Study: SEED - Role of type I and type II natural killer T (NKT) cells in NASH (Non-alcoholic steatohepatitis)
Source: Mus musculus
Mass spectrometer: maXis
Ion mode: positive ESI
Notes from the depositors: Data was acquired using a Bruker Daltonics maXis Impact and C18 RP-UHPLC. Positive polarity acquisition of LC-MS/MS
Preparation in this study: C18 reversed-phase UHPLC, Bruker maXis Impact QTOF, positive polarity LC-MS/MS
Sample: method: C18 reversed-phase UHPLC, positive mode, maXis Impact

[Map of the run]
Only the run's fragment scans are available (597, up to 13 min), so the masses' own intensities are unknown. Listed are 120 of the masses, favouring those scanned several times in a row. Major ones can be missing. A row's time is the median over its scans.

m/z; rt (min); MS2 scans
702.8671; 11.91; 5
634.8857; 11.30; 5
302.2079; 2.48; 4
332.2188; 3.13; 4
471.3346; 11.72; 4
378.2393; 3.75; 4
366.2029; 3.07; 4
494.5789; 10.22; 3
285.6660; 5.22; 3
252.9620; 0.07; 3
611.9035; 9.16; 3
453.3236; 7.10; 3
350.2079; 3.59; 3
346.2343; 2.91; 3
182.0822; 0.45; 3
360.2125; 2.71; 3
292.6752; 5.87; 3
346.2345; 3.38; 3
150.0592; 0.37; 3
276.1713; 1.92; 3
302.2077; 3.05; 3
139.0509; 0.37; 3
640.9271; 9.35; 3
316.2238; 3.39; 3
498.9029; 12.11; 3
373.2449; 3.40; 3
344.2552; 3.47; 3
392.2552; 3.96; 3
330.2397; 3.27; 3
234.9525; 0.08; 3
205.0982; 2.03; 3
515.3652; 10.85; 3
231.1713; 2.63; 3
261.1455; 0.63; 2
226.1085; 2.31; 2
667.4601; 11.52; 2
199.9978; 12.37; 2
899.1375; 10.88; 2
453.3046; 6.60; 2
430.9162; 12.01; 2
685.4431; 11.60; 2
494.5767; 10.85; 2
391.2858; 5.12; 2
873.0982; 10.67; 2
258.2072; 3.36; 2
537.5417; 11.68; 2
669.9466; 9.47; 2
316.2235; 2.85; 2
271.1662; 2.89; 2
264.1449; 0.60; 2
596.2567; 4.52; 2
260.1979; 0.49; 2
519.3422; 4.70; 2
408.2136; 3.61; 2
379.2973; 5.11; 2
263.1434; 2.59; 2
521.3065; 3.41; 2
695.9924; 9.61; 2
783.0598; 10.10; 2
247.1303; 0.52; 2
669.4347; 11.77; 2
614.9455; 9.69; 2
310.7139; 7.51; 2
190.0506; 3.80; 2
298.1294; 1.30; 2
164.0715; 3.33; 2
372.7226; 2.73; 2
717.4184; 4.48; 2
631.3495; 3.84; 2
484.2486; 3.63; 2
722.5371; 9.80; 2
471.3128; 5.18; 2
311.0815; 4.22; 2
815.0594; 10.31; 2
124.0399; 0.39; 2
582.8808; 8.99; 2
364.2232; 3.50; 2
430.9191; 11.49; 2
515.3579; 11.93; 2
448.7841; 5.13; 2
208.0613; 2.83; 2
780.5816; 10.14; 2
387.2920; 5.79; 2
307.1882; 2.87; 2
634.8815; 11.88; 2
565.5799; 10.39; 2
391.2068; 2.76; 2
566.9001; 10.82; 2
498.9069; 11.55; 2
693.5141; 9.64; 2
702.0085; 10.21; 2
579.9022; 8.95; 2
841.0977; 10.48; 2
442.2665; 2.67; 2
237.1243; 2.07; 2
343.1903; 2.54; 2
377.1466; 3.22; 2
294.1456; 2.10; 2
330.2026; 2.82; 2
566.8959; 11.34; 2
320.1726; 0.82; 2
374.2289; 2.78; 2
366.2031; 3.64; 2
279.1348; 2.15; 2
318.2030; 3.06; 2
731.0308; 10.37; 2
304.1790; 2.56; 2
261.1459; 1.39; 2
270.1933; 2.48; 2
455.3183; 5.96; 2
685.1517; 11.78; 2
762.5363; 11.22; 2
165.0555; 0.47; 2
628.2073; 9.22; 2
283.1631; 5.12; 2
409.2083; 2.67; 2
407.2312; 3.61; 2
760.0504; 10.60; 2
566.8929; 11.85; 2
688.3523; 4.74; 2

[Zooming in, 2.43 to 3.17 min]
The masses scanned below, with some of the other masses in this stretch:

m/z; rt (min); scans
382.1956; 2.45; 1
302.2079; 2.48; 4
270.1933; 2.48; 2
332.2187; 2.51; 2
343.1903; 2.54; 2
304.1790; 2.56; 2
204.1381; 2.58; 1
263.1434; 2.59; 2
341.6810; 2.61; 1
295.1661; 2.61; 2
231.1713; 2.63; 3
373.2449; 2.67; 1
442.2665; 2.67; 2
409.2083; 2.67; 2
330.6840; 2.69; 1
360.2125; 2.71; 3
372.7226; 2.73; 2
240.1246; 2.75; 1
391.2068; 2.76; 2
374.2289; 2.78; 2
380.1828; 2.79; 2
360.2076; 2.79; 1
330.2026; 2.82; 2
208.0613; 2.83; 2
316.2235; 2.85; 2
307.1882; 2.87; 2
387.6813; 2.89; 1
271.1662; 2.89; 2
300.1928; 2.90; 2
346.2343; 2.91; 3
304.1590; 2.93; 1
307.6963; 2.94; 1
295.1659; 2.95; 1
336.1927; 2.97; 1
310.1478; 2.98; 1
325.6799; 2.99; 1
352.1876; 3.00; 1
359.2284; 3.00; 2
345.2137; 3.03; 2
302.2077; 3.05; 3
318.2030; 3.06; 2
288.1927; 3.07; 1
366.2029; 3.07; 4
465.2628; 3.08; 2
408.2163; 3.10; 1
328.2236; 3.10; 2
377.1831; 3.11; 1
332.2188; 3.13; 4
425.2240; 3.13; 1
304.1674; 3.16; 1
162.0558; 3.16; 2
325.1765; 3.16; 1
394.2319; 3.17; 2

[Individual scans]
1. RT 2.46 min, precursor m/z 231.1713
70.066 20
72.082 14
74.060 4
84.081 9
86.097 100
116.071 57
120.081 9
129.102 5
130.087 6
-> Tentatively H-Ile-Val-OH, CCC(C)C(N)C(=O)NC(C(=O)O)C(C)C or a related isomer (C11H22N2O3, [M+H]+). Likely class: Carboxylic acids and derivatives.
Peak formulas, by exact mass: m/z 70.066 C4H8N+ | m/z 72.082 C4H10N+ | m/z 74.060 C3H8NO+ | m/z 84.081 C5H10N+ | m/z 86.097 C5H12N+ | m/z 116.071 C5H10NO2+ | m/z 120.081 C8H10N+ | m/z 129.102 C6H13N2O+ | m/z 130.087 C6H12NO2+
Structure candidates for C11H22N2O3 [M+H]+, most likely first: H-Ile-Val-OH, CCC(C)C(N)C(=O)NC(C(=O)O)C(C)C: 0.11 | Leucylvaline, CC(C)CC(N)C(=O)NC(C(=O)O)C(C)C: 0.09 | something else: 0.80

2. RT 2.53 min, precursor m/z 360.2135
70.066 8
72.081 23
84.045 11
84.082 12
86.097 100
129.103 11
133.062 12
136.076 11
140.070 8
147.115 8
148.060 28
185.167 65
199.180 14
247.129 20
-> Tentatively Leu-Val-Glu, CC(C)CC(N)C(=O)NC(C(=O)NC(CCC(=O)O)C(=O)O)C(C)C or a related isomer (C16H29N3O6, [M+H]+). Likely class: Polypeptides.
Peak formulas, by exact mass: m/z 70.066 C4H8N+ | m/z 72.081 C4H10N+ | m/z 84.045 C4H6NO+ | m/z 84.082 C5H10N+ | m/z 86.097 C5H12N+ | m/z 129.103 C6H13N2O+ | m/z 133.062 C4H9N2O3+ | m/z 136.076 C8H10NO+ | m/z 140.070 C7H10NO2+ | m/z 148.060 C5H10NO4+ | m/z 185.167 C10H21N2O+ | m/z 247.129 C10H19N2O5+
Structure candidates for C16H29N3O6 [M+H]+, most likely first: Leu-Val-Glu, CC(C)CC(N)C(=O)NC(C(=O)NC(CCC(=O)O)C(=O)O)C(C)C: 0.08 | Ile-Val-Glu, CCC(C)C(N)C(=O)NC(C(=O)NC(CCC(=O)O)C(=O)O)C(C)C: 0.06 | something else: 0.86

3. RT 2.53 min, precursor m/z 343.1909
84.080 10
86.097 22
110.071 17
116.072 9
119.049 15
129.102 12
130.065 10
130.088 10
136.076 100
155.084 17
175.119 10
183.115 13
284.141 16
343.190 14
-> Fragments with one fitting formula: 130.088 C6H12NO2+, 116.072 C5H10NO2+, 86.097 C5H12N+, 84.080 C5H10N+. Often a marker: 86.097 (leucine or isoleucine immonium); isomers are possible. Formula: undetermined. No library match.

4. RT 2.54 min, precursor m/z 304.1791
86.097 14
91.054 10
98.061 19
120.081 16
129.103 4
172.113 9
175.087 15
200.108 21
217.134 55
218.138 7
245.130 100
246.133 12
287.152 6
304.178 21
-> [M+H]+ of C15H21N5O2; probably N=C(N)NCCCC1NC(=O)C(Cc2ccccc2)NC1=O or a near isomer. Likely class: Carboxylic acids and derivatives.
Peak formulas, by exact mass: m/z 86.097 C5H12N+ | m/z 91.054 C7H7+ | m/z 98.061 C5H8NO+ | m/z 120.081 C8H10N+ | m/z 129.103 C6H13N2O+ | m/z 172.113 C12H14N+ | m/z 175.087 C10H11N2O+ | m/z 200.108 C13H14NO+ | m/z 217.134 C13H17N2O+ (C2H5N3O lost) | m/z 245.130 C14H17N2O2+ (CH5N3 lost) | m/z 287.152 C15H19N4O2+ (NH3 lost) | m/z 304.178 C15H22N5O2+ precursor

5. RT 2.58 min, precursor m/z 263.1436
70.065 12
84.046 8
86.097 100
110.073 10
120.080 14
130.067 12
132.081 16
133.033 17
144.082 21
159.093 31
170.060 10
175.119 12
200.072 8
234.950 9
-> Tentatively H-Ile-Met-OH, CCC(C)C(N)C(=O)NC(CCSC)C(=O)O or a related isomer (C11H22N2O3S, [M+H]+). Likely class: Carboxylic acids and derivatives.
Peak formulas, by exact mass: m/z 70.065 C4H8N+ | m/z 84.046 C4H6NO+ | m/z 86.097 C5H12N+ | m/z 130.067 C9H8N+ | m/z 132.081 C9H10N+ | m/z 133.033 C5H9O2S+ | m/z 144.082 C10H10N+ | m/z 159.093 C10H11N2+

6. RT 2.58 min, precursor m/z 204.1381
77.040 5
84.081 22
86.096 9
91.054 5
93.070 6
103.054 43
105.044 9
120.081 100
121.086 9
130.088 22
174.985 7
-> Fragments with one fitting formula: 120.081 C8H10N+, 103.054 C8H7+, 93.070 C7H9+, 91.054 C7H7+, 86.096 C5H12N+, 84.081 C5H10N+. Often a marker: 120.081 (phenylalanine immonium), 84.081 (lysine or pipecolate immonium); isomers are possible. Formula candidates: C13H18NO+ 0.31. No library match.

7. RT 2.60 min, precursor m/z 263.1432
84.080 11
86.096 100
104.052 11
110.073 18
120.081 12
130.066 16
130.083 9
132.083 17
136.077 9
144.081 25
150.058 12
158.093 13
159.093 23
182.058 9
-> Tentatively H-Ile-Met-OH, CCC(C)C(N)C(=O)NC(CCSC)C(=O)O or a related isomer (C11H22N2O3S, [M+H]+). Likely class: Carboxylic acids and derivatives.
Peak formulas, by exact mass: m/z 86.096 C5H12N+ | m/z 104.052 C4H10NS+ | m/z 120.081 C8H10N+ | m/z 130.066 C9H8N+ | m/z 132.083 C9H10N+ | m/z 136.077 C8H10NO+ | m/z 144.081 C10H10N+ | m/z 150.058 C5H12NO2S+ | m/z 159.093 C10H11N2+

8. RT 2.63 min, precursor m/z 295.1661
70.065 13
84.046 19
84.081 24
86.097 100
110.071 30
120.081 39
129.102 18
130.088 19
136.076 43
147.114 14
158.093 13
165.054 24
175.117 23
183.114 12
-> [M+H]+ of C15H22N2O4; probably H-Tyr-Leu-OH, CC(C)CC(NC(=O)C(N)Cc1ccc(O)cc1)C(=O)O or a near isomer. Likely class: Carboxylic acids and derivatives. This scan alone may not settle the call.
Peak formulas, by exact mass: m/z 70.065 C4H8N+ | m/z 84.081 C5H10N+ | m/z 86.097 C5H12N+ | m/z 120.081 C8H10N+ | m/z 130.088 C6H12NO2+ | m/z 136.076 C8H10NO+ | m/z 147.114 C6H15N2O2+ | m/z 165.054 C9H9O3+ | m/z 183.114 C9H15N2O2+

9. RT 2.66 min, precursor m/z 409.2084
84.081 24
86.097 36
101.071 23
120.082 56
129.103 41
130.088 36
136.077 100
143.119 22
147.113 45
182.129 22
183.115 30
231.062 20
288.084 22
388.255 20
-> Fragments with one fitting formula: 147.113 C6H15N2O2+, 129.103 C6H13N2O+, 120.082 C8H10N+, 101.071 C4H9N2O+, 86.097 C5H12N+, 84.081 C5H10N+. Often a marker: 120.082 (phenylalanine immonium), 86.097 (leucine or isoleucine immonium), 84.081 (lysine or pipecolate immonium); isomers are possible. Formula: undetermined. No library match.

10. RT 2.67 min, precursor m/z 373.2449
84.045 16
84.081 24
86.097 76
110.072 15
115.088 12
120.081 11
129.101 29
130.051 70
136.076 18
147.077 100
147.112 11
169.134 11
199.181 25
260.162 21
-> Tentatively Ile-Ile-Gln, CCC(C)C(N)C(=O)NC(C(=O)NC(CCC(N)=O)C(=O)O)C(C)CC or a related isomer (C17H32N4O5, [M+H]+).
Peak formulas, by exact mass: m/z 84.045 C4H6NO+ | m/z 84.081 C5H10N+ | m/z 86.097 C5H12N+ | m/z 110.072 C5H8N3+ | m/z 115.088 C5H11N2O+ | m/z 120.081 C8H10N+ | m/z 130.051 C5H8NO3+ | m/z 136.076 C8H10NO+ | m/z 147.077 C5H11N2O3+ | m/z 169.134 C9H17N2O+ | m/z 199.181 C11H23N2O+ | m/z 260.162 C11H22N3O4+
Structure candidates for C17H32N4O5 [M+H]+, most likely first: Ile-Ile-Gln, CCC(C)C(N)C(=O)NC(C(=O)NC(CCC(N)=O)C(=O)O)C(C)CC: 0.16 | Ile-Leu-Gln, CCC(C)C(N)C(=O)NC(CC(C)C)C(=O)NC(CCC(N)=O)C(=O)O: 0.05 | Leu-Ile-Gln, CCC(C)C(NC(=O)C(N)CC(C)C)C(=O)NC(CCC(N)=O)C(=O)O: 0.04 | Leu-Leu-Gln, CC(C)CC(N)C(=O)NC(CC(C)C)C(=O)NC(CCC(N)=O)C(=O)O: 0.04 | something else: 0.71

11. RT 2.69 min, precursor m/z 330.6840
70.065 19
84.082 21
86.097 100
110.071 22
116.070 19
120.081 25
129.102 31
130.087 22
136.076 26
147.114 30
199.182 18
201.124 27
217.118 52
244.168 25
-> Fragments with one fitting formula: 120.081 C8H10N+, 116.070 C5H10NO2+, 86.097 C5H12N+, 84.082 C5H10N+, 70.065 C4H8N+. Often a marker: 120.081 (phenylalanine immonium), 86.097 (leucine or isoleucine immonium), 84.082 (lysine or pipecolate immonium); isomers are possible. Formula: undetermined. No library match.

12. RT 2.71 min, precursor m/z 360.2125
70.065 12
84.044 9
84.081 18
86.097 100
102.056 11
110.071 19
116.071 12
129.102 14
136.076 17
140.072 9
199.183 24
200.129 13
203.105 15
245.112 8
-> Likely formula C16H29N3O6 ([M+H]+, ion C16H30N3O6+). This scan alone may not settle the call.
Peak formulas, by exact mass: m/z 70.065 C4H8N+ | m/z 84.044 C4H6NO+ | m/z 84.081 C5H10N+ | m/z 86.097 C5H12N+ | m/z 102.056 C4H8NO2+ | m/z 110.071 C5H8N3+ | m/z 116.071 C5H10NO2+ | m/z 129.102 C6H13N2O+ | m/z 136.076 C8H10NO+ | m/z 140.072 C7H10NO2+ | m/z 199.183 C11H23N2O+ | m/z 200.129 C10H18NO3+ | m/z 203.105 C8H15N2O4+
Structure candidates for C16H29N3O6 [M+H]+, most likely first: Leu-Val-Glu, CC(C)CC(N)C(=O)NC(C(=O)NC(CCC(=O)O)C(=O)O)C(C)C: 0.07 | Ile-Val-Glu, CCC(C)C(N)C(=O)NC(C(=O)NC(CCC(=O)O)C(=O)O)C(C)C: 0.05 | something else: 0.88

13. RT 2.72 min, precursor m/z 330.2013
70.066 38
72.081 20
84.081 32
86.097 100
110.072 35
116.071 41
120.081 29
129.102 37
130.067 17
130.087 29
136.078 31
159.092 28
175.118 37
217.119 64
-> Best ion formula, uncertain: C15H28N3O5+. This scan alone may not settle the call.
Peak formulas, by exact mass: m/z 70.066 C4H8N+ | m/z 72.081 C4H10N+ | m/z 84.081 C5H10N+ | m/z 86.097 C5H12N+ | m/z 110.072 C5H8N3+ | m/z 116.071 C5H10NO2+ | m/z 120.081 C8H10N+ | m/z 129.102 C6H13N2O+ | m/z 130.067 C9H8N+ | m/z 130.087 C6H12NO2+ | m/z 159.092 C10H11N2+ | m/z 217.119 C9H17N2O4+

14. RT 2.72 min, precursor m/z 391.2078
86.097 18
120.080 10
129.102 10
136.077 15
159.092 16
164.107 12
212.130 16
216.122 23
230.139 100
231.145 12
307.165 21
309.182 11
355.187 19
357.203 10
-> Likely formula C17H30N2O8 ([M+H]+, ion C17H31N2O8+). Likely class: Carboxylic acids and derivatives. This scan alone may not settle the call.
Peak formulas, by exact mass: m/z 86.097 C5H12N+ | m/z 120.080 C8H10N+ | m/z 129.102 C6H13N2O+ | m/z 136.077 C8H10NO+ | m/z 159.092 C10H11N2+ | m/z 164.107 C10H14NO+ | m/z 212.130 C11H18NO3+ | m/z 230.139 C11H20NO4+ | m/z 309.182 C16H25N2O4+ | m/z 355.187 C17H27N2O6+ (2 H2O lost)
Structure candidates for C17H30N2O8 [M+H]+, most likely first: CC(C)CC(NCC(=O)C(O)C(O)C(O)CO)C(=O)N1CCCC1C(=O)O (in silico): 0.14 | something else: 0.86

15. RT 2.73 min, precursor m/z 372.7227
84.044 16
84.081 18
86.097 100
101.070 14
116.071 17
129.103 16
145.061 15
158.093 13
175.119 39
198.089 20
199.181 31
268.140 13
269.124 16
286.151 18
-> Fragments with one fitting formula: 116.071 C5H10NO2+, 101.070 C4H9N2O+, 86.097 C5H12N+, 84.081 C5H10N+, 84.044 C4H6NO+. Often a marker: 86.097 (leucine or isoleucine immonium), 84.081 (lysine or pipecolate immonium), 84.044 (glutamate or glutamine fragment); isomers are possible. Formula: undetermined. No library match.

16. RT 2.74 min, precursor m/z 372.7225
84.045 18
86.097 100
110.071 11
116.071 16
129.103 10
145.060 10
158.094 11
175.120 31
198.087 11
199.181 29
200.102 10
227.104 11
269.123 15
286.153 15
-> Fragments with one fitting formula: 129.103 C6H13N2O+, 116.071 C5H10NO2+, 86.097 C5H12N+, 84.045 C4H6NO+. Often a marker: 86.097 (leucine or isoleucine immonium), 84.045 (glutamate or glutamine fragment); isomers are possible. Formula: undetermined. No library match.

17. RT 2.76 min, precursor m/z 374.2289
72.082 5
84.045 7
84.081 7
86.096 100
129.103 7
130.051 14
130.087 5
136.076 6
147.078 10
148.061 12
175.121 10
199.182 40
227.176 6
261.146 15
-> Tentatively Ile-Ile-Glu, CCC(C)C(N)C(=O)NC(C(=O)NC(CCC(=O)O)C(=O)O)C(C)CC or a related isomer (C17H31N3O6, [M+H]+).
Peak formulas, by exact mass: m/z 72.082 C4H10N+ | m/z 84.045 C4H6NO+ | m/z 84.081 C5H10N+ | m/z 86.096 C5H12N+ | m/z 129.103 C6H13N2O+ | m/z 130.051 C5H8NO3+ | m/z 130.087 C6H12NO2+ | m/z 136.076 C8H10NO+ | m/z 147.078 C5H11N2O3+ | m/z 148.061 C5H10NO4+ | m/z 199.182 C11H23N2O+ | m/z 227.176 C12H23N2O2+ | m/z 261.146 C11H21N2O5+
Structure candidates for C17H31N3O6 [M+H]+, most likely first: Ile-Ile-Glu, CCC(C)C(N)C(=O)NC(C(=O)NC(CCC(=O)O)C(=O)O)C(C)CC: 0.16 | Leu-Leu-Glu, CC(C)CC(N)C(=O)NC(CC(C)C)C(=O)NC(CCC(=O)O)C(=O)O: 0.10 | Ile-Leu-Glu, CCC(C)C(N)C(=O)NC(CC(C)C)C(=O)NC(CCC(=O)O)C(=O)O: 0.07 | Leu-Ile-Glu, CCC(C)C(NC(=O)C(N)CC(C)C)C(=O)NC(CCC(=O)O)C(=O)O: 0.05 | something else: 0.62

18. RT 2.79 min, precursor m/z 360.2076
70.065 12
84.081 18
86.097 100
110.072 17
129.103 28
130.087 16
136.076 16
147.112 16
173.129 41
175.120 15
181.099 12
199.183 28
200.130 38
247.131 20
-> Fragments with one fitting formula: 147.112 C6H15N2O2+, 86.097 C5H12N+, 84.081 C5H10N+, 70.065 C4H8N+. Often a marker: 86.097 (leucine or isoleucine immonium), 84.081 (lysine or pipecolate immonium); isomers are possible. Formula: undetermined. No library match.

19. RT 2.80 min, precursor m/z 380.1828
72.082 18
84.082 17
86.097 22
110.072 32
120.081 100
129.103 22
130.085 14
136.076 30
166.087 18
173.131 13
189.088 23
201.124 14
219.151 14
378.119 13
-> Likely formula C18H25N3O6 ([M+H]+, ion C18H26N3O6+).
Peak formulas, by exact mass: m/z 72.082 C4H10N+ | m/z 84.082 C5H10N+ | m/z 86.097 C5H12N+ | m/z 110.072 C5H8N3+ | m/z 120.081 C8H10N+ | m/z 129.103 C6H13N2O+ | m/z 136.076 C8H10NO+ | m/z 166.087 C9H12NO2+ | m/z 189.088 C7H13N2O4+ | m/z 201.124 C9H17N2O3+ | m/z 219.151 C13H19N2O+
Structure candidates for C18H25N3O6 [M+H]+, most likely first: Val-Phe-Asp, CC(C)C(N)C(=O)NC(Cc1ccccc1)C(=O)NC(CC(=O)O)C(=O)O: 0.20 | something else: 0.80

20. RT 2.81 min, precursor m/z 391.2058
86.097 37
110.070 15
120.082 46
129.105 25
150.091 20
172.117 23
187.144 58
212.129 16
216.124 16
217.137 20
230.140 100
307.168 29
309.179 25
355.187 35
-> Fragments with one fitting formula: 120.082 C8H10N+, 86.097 C5H12N+. Often a marker: 120.082 (phenylalanine immonium), 86.097 (leucine or isoleucine immonium); isomers are possible. Formula: undetermined. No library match.

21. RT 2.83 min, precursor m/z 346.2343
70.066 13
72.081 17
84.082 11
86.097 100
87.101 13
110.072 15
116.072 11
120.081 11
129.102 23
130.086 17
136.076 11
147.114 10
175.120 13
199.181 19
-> Best ion formula, uncertain: C16H32N3O5+. This scan alone may not settle the call.
Peak formulas, by exact mass: m/z 70.066 C4H8N+ | m/z 72.081 C4H10N+ | m/z 84.082 C5H10N+ | m/z 86.097 C5H12N+ | m/z 110.072 C5H8N3+ | m/z 116.072 C5H10NO2+ | m/z 120.081 C8H10N+ | m/z 129.102 C6H13N2O+ | m/z 130.086 C6H12NO2+ | m/z 136.076 C8H10NO+ | m/z 147.114 C6H15N2O2+ | m/z 199.181 C11H23N2O+

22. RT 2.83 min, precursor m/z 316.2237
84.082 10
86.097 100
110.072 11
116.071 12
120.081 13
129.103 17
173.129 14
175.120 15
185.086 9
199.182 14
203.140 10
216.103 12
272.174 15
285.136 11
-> Likely formula C15H29N3O4 ([M+H]+, ion C15H30N3O4+). This scan alone may not settle the call.
Peak formulas, by exact mass: m/z 84.082 C5H10N+ | m/z 86.097 C5H12N+ | m/z 110.072 C5H8N3+ | m/z 116.071 C5H10NO2+ | m/z 120.081 C8H10N+ | m/z 129.103 C6H13N2O+ | m/z 173.129 C8H17N2O2+ | m/z 199.182 C11H23N2O+ | m/z 203.140 C9H19N2O3+

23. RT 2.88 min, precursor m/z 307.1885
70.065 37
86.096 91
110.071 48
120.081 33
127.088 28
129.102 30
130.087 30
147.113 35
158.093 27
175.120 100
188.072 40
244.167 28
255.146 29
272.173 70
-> Fragments with one fitting formula: 147.113 C6H15N2O2+, 120.081 C8H10N+, 86.096 C5H12N+, 70.065 C4H8N+. Often a marker: 120.081 (phenylalanine immonium), 86.096 (leucine or isoleucine immonium), 70.065 (proline immonium); isomers are possible. Formula candidates: C13H27N2O6+ 0.13. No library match.

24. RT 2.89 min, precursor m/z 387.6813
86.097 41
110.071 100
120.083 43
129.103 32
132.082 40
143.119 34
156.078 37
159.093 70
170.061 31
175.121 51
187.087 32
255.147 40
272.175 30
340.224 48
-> Fragments with one fitting formula: 132.082 C9H10N+, 120.083 C8H10N+, 86.097 C5H12N+. Often a marker: 120.083 (phenylalanine immonium), 86.097 (leucine or isoleucine immonium); isomers are possible. Formula: undetermined. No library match.

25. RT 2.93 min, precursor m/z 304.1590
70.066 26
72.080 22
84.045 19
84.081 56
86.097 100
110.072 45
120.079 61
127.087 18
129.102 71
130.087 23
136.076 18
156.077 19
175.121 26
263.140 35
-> Fragments with one fitting formula: 86.097 C5H12N+, 84.081 C5H10N+, 84.045 C4H6NO+, 72.080 C4H10N+, 70.066 C4H8N+. Often a marker: 86.097 (leucine or isoleucine immonium), 84.081 (lysine or pipecolate immonium), 84.045 (glutamate or glutamine fragment); isomers are possible. Formula: undetermined. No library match.

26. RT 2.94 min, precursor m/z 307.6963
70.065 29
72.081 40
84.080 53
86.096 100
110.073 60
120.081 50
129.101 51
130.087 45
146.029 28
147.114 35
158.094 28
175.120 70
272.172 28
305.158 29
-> Fragments with one fitting formula: 86.096 C5H12N+, 84.080 C5H10N+, 72.081 C4H10N+, 70.065 C4H8N+. Often a marker: 86.096 (leucine or isoleucine immonium), 84.080 (lysine or pipecolate immonium), 70.065 (proline immonium); isomers are possible. Formula: undetermined. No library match.

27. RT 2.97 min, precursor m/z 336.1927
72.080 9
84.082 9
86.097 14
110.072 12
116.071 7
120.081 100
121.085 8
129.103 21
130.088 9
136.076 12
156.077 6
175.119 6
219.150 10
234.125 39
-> Tentatively Phe-Ala-Val, CC(NC(=O)C(N)Cc1ccccc1)C(=O)NC(C(=O)O)C(C)C or a related isomer (C17H25N3O4, [M+H]+).
Peak formulas, by exact mass: m/z 72.080 C4H10N+ | m/z 84.082 C5H10N+ | m/z 86.097 C5H12N+ | m/z 110.072 C5H8N3+ | m/z 116.071 C5H10NO2+ | m/z 120.081 C8H10N+ | m/z 129.103 C6H13N2O+ | m/z 130.088 C6H12NO2+ | m/z 136.076 C8H10NO+ | m/z 156.077 C6H10N3O2+ | m/z 219.150 C13H19N2O+ | m/z 234.125 C12H16N3O2+
Structure candidates for C17H25N3O4 [M+H]+, most likely first: Phe-Ala-Val, CC(NC(=O)C(N)Cc1ccccc1)C(=O)NC(C(=O)O)C(C)C: 0.08 | CC(=O)NC(Cc1ccccc1)C(=O)NC(CCCCN)C(=O)O: 0.03 | something else: 0.89

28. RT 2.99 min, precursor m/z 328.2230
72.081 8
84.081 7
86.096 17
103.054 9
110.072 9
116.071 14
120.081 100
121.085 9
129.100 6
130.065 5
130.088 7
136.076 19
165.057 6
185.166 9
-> Best ion formula, uncertain: C16H30N3O4+.
Peak formulas, by exact mass: m/z 72.081 C4H10N+ | m/z 84.081 C5H10N+ | m/z 86.096 C5H12N+ | m/z 103.054 C8H7+ | m/z 110.072 C5H8N3+ | m/z 116.071 C5H10NO2+ | m/z 120.081 C8H10N+ | m/z 130.065 C9H8N+ | m/z 130.088 C6H12NO2+ | m/z 136.076 C8H10NO+ | m/z 185.166 C10H21N2O+

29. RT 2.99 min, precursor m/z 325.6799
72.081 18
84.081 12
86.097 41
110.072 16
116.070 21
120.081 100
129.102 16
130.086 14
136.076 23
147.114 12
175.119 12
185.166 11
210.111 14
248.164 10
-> Fragments with one fitting formula: 120.081 C8H10N+, 116.070 C5H10NO2+, 86.097 C5H12N+, 84.081 C5H10N+, 72.081 C4H10N+. Often a marker: 120.081 (phenylalanine immonium), 86.097 (leucine or isoleucine immonium); isomers are possible. Formula: undetermined. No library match.

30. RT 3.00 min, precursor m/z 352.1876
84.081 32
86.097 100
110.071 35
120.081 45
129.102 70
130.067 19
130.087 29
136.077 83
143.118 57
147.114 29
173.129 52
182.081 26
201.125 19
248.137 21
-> Best ion formula, uncertain: C17H26N3O5+.
Peak formulas, by exact mass: m/z 84.081 C5H10N+ | m/z 86.097 C5H12N+ | m/z 110.071 C5H8N3+ | m/z 120.081 C8H10N+ | m/z 129.102 C6H13N2O+ | m/z 130.067 C9H8N+ | m/z 130.087 C6H12NO2+ | m/z 136.077 C8H10NO+ | m/z 143.118 C7H15N2O+ | m/z 147.114 C6H15N2O2+ | m/z 173.129 C8H17N2O2+ | m/z 182.081 C9H12NO3+ | m/z 201.125 C9H17N2O3+

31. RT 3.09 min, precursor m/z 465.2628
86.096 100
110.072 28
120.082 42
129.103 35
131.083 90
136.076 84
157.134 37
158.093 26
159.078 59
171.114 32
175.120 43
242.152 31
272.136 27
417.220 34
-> Fragments with one fitting formula: 120.082 C8H10N+, 86.096 C5H12N+. Often a marker: 120.082 (phenylalanine immonium), 86.096 (leucine or isoleucine immonium); isomers are possible. Formula: undetermined. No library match.

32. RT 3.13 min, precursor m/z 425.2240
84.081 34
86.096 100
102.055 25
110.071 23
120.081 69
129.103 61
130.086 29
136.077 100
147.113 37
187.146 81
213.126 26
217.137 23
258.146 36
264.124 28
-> Fragments with one fitting formula: 147.113 C6H15N2O2+, 120.081 C8H10N+, 102.055 C4H8NO2+, 86.096 C5H12N+, 84.081 C5H10N+. Often a marker: 120.081 (phenylalanine immonium), 86.096 (leucine or isoleucine immonium), 84.081 (lysine or pipecolate immonium); isomers are possible. Formula candidates: C20H33N4O4S+ 0.08. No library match.

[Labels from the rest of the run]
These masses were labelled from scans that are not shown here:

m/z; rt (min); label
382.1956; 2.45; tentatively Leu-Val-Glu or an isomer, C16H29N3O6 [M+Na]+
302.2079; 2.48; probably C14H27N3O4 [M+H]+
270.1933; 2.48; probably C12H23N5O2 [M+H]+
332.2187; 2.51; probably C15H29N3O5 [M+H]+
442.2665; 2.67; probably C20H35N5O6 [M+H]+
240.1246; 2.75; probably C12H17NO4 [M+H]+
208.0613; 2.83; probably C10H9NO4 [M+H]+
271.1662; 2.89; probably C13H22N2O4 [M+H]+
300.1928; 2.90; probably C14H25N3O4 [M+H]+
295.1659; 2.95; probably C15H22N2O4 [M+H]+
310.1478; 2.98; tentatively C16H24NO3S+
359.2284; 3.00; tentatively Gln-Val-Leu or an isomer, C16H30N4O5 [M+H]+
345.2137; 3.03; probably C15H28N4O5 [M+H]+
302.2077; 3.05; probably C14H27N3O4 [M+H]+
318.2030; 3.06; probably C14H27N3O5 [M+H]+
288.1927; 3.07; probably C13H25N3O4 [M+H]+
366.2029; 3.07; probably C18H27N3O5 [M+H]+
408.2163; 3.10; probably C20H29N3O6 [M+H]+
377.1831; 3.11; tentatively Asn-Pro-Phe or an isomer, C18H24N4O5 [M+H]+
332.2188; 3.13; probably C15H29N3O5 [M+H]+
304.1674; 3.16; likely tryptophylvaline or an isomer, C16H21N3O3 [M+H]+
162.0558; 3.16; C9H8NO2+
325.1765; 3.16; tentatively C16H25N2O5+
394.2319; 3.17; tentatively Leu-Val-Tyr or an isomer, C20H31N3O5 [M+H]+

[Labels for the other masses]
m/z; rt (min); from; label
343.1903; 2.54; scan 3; unknown
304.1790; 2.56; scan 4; likely N=C(N)NCCCC1NC(=O)C(Cc2ccccc2)NC1=O or an isomer, C15H21N5O2 [M+H]+
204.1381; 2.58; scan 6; unknown
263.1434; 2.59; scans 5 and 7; tentatively H-Ile-Met-OH or an isomer, C11H22N2O3S [M+H]+
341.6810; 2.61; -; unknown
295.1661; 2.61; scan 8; likely H-Tyr-Leu-OH or an isomer, C15H22N2O4 [M+H]+
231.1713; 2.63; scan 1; tentatively H-Ile-Val-OH or an isomer, C11H22N2O3 [M+H]+
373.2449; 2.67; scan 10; tentatively Ile-Ile-Gln or an isomer, C17H32N4O5 [M+H]+
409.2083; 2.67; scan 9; unknown
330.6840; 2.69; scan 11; unknown
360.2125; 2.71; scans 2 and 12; tentatively Leu-Val-Glu or an isomer, C16H29N3O6 [M+H]+
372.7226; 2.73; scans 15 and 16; unknown
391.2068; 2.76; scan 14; probably C17H30N2O8 [M+H]+
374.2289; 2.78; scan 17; tentatively Ile-Ile-Glu or an isomer, C17H31N3O6 [M+H]+
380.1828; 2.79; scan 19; probably C18H25N3O6 [M+H]+
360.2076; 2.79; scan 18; unknown
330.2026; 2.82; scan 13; tentatively C15H28N3O5+
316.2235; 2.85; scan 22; probably C15H29N3O4 [M+H]+
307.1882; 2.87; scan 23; unknown
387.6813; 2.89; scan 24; unknown
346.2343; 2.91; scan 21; tentatively C16H32N3O5+
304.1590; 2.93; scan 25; unknown
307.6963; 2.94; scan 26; unknown
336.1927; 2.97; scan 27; tentatively Phe-Ala-Val or an isomer, C17H25N3O4 [M+H]+
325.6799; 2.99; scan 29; unknown
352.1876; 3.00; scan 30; tentatively C17H26N3O5+
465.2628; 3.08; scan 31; unknown
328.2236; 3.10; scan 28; tentatively C16H30N3O4+
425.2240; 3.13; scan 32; unknown